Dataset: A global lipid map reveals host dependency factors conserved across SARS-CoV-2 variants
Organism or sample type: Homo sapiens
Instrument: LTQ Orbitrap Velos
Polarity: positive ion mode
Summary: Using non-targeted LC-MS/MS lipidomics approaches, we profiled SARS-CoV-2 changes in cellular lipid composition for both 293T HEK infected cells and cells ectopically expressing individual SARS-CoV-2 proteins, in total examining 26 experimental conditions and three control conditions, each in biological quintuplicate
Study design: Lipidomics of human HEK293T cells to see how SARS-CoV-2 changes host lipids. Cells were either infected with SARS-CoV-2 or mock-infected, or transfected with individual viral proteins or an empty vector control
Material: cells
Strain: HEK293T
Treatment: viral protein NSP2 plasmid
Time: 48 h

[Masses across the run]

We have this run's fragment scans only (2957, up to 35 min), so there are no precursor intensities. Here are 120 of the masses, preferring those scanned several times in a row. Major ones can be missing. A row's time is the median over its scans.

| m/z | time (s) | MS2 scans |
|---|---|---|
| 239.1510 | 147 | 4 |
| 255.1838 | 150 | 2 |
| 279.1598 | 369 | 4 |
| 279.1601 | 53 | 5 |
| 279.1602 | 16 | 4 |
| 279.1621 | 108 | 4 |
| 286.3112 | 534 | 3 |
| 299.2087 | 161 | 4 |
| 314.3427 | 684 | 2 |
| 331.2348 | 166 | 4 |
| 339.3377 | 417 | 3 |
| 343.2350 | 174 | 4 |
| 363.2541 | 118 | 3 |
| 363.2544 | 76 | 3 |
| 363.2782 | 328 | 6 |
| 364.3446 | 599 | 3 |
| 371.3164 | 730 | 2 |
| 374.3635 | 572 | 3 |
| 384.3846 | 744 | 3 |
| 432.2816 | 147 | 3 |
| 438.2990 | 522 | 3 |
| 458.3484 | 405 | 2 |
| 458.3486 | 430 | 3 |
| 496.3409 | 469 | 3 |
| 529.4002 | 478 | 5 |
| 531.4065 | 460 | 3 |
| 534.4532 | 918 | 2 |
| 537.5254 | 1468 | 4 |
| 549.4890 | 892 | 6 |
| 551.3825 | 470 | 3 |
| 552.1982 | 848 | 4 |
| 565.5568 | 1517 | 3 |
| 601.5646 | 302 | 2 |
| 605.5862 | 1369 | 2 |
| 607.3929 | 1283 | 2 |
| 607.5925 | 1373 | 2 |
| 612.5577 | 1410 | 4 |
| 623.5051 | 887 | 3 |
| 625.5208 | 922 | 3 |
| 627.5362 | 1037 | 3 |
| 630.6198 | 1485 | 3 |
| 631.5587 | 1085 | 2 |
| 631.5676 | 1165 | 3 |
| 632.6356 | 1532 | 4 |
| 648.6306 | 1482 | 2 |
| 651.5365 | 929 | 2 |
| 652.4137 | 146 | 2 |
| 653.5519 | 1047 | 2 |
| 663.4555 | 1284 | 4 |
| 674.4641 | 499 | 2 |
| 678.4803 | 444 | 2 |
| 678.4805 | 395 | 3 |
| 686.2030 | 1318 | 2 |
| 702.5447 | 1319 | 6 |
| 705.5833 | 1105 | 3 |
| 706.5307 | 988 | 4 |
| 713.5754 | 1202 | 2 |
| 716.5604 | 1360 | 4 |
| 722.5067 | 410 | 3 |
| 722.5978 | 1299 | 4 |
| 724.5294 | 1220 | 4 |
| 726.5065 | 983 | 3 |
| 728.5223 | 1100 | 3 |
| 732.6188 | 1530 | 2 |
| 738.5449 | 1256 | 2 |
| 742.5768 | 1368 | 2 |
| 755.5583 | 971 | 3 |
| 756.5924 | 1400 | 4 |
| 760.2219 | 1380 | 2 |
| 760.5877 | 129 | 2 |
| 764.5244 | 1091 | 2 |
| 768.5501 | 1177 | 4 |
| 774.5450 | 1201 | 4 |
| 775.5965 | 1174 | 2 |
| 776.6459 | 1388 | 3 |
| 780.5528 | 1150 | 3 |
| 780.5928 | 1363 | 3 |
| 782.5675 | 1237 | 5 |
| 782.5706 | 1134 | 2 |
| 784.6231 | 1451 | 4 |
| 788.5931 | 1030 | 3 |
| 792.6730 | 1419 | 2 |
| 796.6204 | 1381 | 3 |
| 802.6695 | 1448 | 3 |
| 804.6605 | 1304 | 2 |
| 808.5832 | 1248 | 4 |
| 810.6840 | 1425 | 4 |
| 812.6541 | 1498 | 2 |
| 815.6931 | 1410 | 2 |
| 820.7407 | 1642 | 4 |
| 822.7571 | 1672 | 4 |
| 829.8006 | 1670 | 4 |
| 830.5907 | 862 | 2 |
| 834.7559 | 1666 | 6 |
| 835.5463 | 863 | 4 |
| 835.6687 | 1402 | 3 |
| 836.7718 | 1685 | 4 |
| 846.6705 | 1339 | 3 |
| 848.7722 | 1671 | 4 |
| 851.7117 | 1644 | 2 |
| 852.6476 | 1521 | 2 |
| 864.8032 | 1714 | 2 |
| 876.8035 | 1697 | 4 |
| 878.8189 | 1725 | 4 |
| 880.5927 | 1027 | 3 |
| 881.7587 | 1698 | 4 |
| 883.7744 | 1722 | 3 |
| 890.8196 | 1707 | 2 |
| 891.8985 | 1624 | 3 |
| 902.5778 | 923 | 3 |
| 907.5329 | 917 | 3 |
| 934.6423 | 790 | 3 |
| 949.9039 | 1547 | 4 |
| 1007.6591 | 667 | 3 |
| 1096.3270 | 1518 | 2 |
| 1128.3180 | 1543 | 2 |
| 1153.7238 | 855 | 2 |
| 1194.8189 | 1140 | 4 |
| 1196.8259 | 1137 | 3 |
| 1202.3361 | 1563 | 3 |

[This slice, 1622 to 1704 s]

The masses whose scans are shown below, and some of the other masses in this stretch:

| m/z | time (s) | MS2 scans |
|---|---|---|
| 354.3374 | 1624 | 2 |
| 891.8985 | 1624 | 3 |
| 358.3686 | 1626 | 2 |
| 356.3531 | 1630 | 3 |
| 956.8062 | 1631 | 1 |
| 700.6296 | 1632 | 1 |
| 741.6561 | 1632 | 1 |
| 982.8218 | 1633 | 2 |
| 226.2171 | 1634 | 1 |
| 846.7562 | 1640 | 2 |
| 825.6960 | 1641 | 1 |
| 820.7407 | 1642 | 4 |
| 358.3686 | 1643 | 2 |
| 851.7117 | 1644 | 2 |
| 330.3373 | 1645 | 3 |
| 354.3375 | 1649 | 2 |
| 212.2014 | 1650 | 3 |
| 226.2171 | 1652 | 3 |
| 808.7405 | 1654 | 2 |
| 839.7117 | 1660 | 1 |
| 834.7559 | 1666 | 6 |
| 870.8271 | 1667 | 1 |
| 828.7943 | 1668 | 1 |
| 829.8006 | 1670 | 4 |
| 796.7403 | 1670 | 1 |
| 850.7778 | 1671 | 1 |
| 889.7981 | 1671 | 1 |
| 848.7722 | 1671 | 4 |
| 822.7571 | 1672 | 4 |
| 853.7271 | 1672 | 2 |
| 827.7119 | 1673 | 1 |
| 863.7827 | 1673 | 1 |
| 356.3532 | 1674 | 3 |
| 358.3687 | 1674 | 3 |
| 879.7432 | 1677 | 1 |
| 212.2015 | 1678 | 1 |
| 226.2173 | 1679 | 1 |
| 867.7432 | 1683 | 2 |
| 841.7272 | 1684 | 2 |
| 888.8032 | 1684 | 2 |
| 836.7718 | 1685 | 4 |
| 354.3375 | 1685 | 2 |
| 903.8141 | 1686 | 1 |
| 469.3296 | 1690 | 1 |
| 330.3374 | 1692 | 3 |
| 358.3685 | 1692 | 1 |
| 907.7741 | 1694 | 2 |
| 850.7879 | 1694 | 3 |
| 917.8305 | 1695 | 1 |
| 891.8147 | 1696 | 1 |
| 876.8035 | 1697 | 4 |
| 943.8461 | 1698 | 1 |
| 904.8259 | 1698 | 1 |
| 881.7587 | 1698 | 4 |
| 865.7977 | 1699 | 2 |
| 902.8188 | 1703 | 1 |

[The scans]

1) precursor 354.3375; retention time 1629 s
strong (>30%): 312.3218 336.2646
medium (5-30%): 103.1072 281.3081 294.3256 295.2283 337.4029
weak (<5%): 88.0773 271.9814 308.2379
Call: Tentative composition C22H44NO2+. A better scan would help confirm this. Much of the strong signal is not assigned to this ion.

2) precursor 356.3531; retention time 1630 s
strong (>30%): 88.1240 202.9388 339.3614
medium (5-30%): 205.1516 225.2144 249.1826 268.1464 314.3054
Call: Composition C22H46NO2+; not identified further. Much of the strong signal is not assigned to this ion.

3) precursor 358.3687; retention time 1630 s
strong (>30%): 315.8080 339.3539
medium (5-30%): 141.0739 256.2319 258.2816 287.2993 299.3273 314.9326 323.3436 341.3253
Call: Tentative composition C22H48NO2+.

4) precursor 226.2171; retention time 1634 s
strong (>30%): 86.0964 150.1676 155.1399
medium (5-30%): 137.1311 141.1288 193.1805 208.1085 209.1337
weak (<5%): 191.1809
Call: Tentative composition C14H28NO+. Much of the strong signal is not assigned to this ion.

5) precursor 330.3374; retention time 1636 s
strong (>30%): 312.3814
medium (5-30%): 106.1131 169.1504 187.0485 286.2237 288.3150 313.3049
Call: Tentative composition C20H44NO2+. Much of the strong signal is not assigned to this ion.

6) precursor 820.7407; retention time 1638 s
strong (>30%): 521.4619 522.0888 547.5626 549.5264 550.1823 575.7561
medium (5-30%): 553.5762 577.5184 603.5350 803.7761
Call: Composition C51H98NO6+; not identified further. Much of the strong signal is not assigned to this ion.

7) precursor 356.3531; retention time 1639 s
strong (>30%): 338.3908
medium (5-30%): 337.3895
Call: Composition C22H46NO2+; not identified further. Much of the strong signal is not assigned to this ion.

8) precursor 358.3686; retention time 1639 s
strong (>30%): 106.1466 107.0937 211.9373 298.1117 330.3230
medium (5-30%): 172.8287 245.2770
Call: Tentative composition C22H48NO2+.

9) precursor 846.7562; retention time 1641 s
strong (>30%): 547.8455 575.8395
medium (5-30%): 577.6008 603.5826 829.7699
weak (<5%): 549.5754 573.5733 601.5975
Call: Tentative composition C53H100NO6+. A better scan would help confirm this. Much of the strong signal is not assigned to this ion.

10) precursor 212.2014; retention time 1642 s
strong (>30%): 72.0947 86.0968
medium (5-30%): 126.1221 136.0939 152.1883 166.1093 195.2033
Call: Tentative composition C13H26NO+. A better scan would help confirm this.

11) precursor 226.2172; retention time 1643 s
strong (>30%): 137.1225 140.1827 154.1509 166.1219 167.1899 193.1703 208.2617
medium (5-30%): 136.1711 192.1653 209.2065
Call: Composition C14H28NO+; not identified further. A better scan would help confirm this. Much of the strong signal is not assigned to this ion.

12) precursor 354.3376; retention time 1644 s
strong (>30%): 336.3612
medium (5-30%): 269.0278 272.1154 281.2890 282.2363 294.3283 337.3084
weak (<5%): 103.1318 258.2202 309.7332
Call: Tentative composition C22H44NO2+. Much of the strong signal is not assigned to this ion.

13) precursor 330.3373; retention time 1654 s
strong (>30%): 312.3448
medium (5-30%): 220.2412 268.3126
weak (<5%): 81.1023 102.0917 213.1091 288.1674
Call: Tentative composition C20H44NO2+. Much of the strong signal is not assigned to this ion.

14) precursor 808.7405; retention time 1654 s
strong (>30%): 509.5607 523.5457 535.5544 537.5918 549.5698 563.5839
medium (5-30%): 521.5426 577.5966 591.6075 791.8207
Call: Tentative composition C50H98NO6+. A better scan would help confirm this.

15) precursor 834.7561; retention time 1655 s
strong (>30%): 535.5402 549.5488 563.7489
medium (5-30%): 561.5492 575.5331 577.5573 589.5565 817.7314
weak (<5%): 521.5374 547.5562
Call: Composition C52H100NO6+; not identified further. A better scan would help confirm this.

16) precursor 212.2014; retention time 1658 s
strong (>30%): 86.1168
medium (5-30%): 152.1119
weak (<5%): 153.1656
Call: Tentative composition C13H26NO+. Much of the strong signal is not assigned to this ion.

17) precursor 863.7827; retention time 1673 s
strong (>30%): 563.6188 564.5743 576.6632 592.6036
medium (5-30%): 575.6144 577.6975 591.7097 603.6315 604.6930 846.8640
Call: Tentative composition C53H103N2O6+. This ion alone may not settle the call.
Fragment ions:
  564.5743 C37H74NO2+
  575.6144 C40H79O+
  592.6036 C39H78NO2+

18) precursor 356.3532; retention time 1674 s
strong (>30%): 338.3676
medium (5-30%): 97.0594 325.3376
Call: Tentative composition C22H46NO2+. Much of the strong signal is not assigned to this ion.

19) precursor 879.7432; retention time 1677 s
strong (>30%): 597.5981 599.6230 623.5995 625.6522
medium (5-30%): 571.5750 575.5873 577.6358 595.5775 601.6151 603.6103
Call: Tentative composition C55H100NaO6+. A better scan would help confirm this.
Fragment ions:
  597.5981 C42H77O+
  603.6103 C41H79O2+
  623.5995 C40H79O4+
  625.6522 C41H85O3+

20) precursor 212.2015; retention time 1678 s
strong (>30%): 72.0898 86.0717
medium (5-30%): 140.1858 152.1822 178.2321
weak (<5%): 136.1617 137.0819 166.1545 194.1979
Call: Tentative composition C13H26NO+. A better scan would help confirm this. Much of the strong signal is not assigned to this ion.

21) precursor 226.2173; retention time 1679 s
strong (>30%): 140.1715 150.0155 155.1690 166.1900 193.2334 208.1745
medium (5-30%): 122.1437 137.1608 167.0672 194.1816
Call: Tentative composition C14H28NO+. A better scan would help confirm this. Much of the strong signal is not assigned to this ion.

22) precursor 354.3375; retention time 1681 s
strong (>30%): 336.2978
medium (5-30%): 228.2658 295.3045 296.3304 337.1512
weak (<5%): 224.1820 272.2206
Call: Tentative composition C22H44NO2+. A better scan would help confirm this. Much of the strong signal is not assigned to this ion.

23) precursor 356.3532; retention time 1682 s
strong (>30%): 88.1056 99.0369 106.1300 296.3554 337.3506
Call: Tentative composition C22H46NO2+. Much of the strong signal is not assigned to this ion.

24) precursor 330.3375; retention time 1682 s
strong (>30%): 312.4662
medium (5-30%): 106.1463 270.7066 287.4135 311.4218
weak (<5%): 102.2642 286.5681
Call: Composition C20H44NO2+; not identified further. Much of the strong signal is not assigned to this ion.

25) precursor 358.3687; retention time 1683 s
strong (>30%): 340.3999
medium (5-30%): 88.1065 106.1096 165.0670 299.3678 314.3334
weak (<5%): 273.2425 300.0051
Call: Tentative composition C22H48NO2+. Much of the strong signal is not assigned to this ion.

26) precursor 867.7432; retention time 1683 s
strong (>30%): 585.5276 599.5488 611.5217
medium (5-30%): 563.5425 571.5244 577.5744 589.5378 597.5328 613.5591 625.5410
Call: Composition C54H100NaO6+; not identified further. A better scan would help confirm this.

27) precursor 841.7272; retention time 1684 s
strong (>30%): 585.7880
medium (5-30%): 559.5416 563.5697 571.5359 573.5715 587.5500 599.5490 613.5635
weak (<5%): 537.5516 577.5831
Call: Composition C52H98NaO6+; not identified further. A better scan would help confirm this. Much of the strong signal is not assigned to this ion.

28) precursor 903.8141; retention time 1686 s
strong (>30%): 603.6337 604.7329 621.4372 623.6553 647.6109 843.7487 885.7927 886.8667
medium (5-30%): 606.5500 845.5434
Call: Tentative composition C56H107N2O6+. This ion alone may not settle the call.

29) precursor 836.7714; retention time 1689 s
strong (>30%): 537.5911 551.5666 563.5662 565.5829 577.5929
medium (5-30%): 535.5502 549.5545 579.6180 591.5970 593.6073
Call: Tentative composition C52H102NO6+. A better scan would help confirm this.
Fragment ions:
  577.5929 C39H77O2+

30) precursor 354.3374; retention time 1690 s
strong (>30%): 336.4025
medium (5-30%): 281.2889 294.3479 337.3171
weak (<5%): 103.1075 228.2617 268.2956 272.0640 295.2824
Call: Tentative composition C22H44NO2+. Much of the strong signal is not assigned to this ion.

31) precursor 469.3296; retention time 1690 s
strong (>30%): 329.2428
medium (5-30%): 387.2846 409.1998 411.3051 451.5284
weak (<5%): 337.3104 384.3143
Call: Tentative composition C28H46NaO4+. A better scan would help confirm this.

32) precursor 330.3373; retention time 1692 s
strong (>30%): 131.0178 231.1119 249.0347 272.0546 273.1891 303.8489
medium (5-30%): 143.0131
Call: Tentative composition C20H44NO2+. Much of the strong signal is not assigned to this ion.

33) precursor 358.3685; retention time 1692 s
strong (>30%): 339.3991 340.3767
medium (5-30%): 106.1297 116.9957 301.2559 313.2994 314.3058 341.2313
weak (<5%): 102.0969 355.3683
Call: Tentative composition C22H48NO2+. A better scan would help confirm this.

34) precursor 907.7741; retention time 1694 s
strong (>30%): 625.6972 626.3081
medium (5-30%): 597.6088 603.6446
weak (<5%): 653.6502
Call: Tentative composition C57H104NaO6+. Much of the strong signal is not assigned to this ion.

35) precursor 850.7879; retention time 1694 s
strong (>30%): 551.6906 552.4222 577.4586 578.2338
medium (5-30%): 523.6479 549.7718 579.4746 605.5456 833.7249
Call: Tentative composition C53H104NO6+. Much of the strong signal is not assigned to this ion.

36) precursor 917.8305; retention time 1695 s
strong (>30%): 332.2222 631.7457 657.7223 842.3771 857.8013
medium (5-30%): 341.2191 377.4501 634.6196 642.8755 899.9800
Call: Tentative composition C57H109N2O6+. This ion alone may not settle the call.

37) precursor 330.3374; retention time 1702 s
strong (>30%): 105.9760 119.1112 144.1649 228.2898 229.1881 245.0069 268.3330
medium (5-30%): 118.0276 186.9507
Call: Tentative composition C20H44NO2+. Much of the strong signal is not assigned to this ion.

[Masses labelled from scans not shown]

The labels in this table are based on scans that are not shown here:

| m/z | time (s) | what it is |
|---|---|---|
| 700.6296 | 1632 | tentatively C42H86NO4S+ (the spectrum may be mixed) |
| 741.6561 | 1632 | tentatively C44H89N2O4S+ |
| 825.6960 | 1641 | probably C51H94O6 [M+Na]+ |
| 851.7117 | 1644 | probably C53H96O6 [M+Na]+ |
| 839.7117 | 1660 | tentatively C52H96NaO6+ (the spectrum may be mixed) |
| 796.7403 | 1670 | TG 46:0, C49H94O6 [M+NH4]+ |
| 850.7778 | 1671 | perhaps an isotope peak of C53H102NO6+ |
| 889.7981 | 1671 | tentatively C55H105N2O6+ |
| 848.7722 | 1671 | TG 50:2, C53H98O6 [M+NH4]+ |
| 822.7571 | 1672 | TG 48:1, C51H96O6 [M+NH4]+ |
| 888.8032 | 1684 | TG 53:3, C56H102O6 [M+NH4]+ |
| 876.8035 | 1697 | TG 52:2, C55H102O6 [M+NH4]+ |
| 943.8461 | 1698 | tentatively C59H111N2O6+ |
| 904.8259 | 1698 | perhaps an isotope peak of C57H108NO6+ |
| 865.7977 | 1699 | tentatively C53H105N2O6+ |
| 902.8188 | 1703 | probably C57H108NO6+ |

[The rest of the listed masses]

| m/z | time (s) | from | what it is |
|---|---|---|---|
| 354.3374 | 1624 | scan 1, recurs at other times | tentatively C22H44NO2+ (the spectrum may be mixed) (perhaps background, or a peak's tail) |
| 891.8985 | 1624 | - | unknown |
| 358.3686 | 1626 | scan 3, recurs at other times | tentatively C22H48NO2+ (perhaps background, or a peak's tail) |
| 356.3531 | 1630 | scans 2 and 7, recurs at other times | probably C22H46NO2+ (the spectrum may be mixed) (perhaps background, or a peak's tail) |
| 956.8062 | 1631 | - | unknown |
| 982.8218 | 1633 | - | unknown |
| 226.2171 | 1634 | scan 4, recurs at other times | tentatively C14H28NO+ (the spectrum may be mixed) (perhaps background, or a peak's tail) |
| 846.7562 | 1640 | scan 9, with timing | probably [M+NH4]+ of the molecule that gives 851.7117 (C53H96O6) |
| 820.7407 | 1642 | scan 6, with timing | probably [M+NH4]+ of the molecule that gives 825.6960 (C51H94O6) |
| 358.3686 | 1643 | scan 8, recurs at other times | tentatively C22H48NO2+ (perhaps background, or a peak's tail) |
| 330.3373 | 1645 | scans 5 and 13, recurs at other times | tentatively C20H44NO2+ (the spectrum may be mixed) (perhaps background, or a peak's tail) |
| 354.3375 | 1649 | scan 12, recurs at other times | tentatively C22H44NO2+ (the spectrum may be mixed) (perhaps background, or a peak's tail) |
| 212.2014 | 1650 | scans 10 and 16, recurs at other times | tentatively C13H26NO+ (perhaps background, or a peak's tail) |
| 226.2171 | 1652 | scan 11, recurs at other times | probably C14H28NO+ (the spectrum may be mixed) (perhaps background, or a peak's tail) |
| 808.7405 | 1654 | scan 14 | tentatively C50H98NO6+ |
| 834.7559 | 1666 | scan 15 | probably C52H100NO6+ |
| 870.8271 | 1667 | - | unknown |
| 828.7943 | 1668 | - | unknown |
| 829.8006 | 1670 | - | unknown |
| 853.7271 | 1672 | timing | probably [M+Na]+ of the molecule that gives 848.7722 (TG 50:2) |
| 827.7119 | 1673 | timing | probably [M+Na]+ of the molecule that gives 822.7571 (TG 48:1) |
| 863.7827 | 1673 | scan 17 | tentatively C53H103N2O6+ |
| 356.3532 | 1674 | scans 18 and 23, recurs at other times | tentatively C22H46NO2+ (the spectrum may be mixed) (perhaps background, or a peak's tail) |
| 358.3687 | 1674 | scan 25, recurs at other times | tentatively C22H48NO2+ (the spectrum may be mixed) (perhaps background, or a peak's tail) |
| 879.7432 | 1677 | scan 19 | tentatively C55H100NaO6+ |
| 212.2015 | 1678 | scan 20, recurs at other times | tentatively C13H26NO+ (the spectrum may be mixed) (perhaps background, or a peak's tail) |
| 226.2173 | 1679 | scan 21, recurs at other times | tentatively C14H28NO+ (the spectrum may be mixed) (perhaps background, or a peak's tail) |
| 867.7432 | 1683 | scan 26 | probably C54H100NaO6+ |
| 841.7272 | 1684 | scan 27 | probably C52H98NaO6+ (the spectrum may be mixed) |
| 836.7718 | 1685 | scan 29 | tentatively C52H102NO6+ |
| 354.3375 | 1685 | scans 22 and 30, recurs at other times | tentatively C22H44NO2+ (the spectrum may be mixed) (perhaps background, or a peak's tail) |
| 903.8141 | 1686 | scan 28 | tentatively C56H107N2O6+ |
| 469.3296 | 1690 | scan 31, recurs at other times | tentatively C28H46NaO4+ (perhaps background, or a peak's tail) |
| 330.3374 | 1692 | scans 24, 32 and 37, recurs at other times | probably C20H44NO2+ (the spectrum may be mixed) (perhaps background, or a peak's tail) |
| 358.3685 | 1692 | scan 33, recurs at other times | tentatively C22H48NO2+ (perhaps background, or a peak's tail) |
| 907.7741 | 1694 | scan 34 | tentatively C57H104NaO6+ (the spectrum may be mixed) |
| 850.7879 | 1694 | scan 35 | tentatively C53H104NO6+ (the spectrum may be mixed) |
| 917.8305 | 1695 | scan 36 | tentatively C57H109N2O6+ |
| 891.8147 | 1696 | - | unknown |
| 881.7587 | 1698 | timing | probably [M+Na]+ of the molecule that gives 876.8035 (TG 52:2) |

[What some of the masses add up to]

- At 1641 s, 2 masses probably come from one molecule, C51H94O6: 825.6960 [M+Na]+ and 820.7407 [M+NH4]+.
- At 1644 s, 2 masses probably come from one molecule, C53H96O6: 851.7117 [M+Na]+ and 846.7562 [M+NH4]+.
- At 1671 s, 2 masses probably come from one molecule, TG 50:2 (C53H98O6): 848.7722 [M+NH4]+ and 853.7271 [M+Na]+.
- At 1672 s, 2 masses probably come from one molecule, TG 48:1 (C51H96O6): 822.7571 [M+NH4]+ and 827.7119 [M+Na]+.
- At 1697 s, 2 masses probably come from one molecule, TG 52:2 (C55H102O6): 876.8035 [M+NH4]+ and 881.7587 [M+Na]+.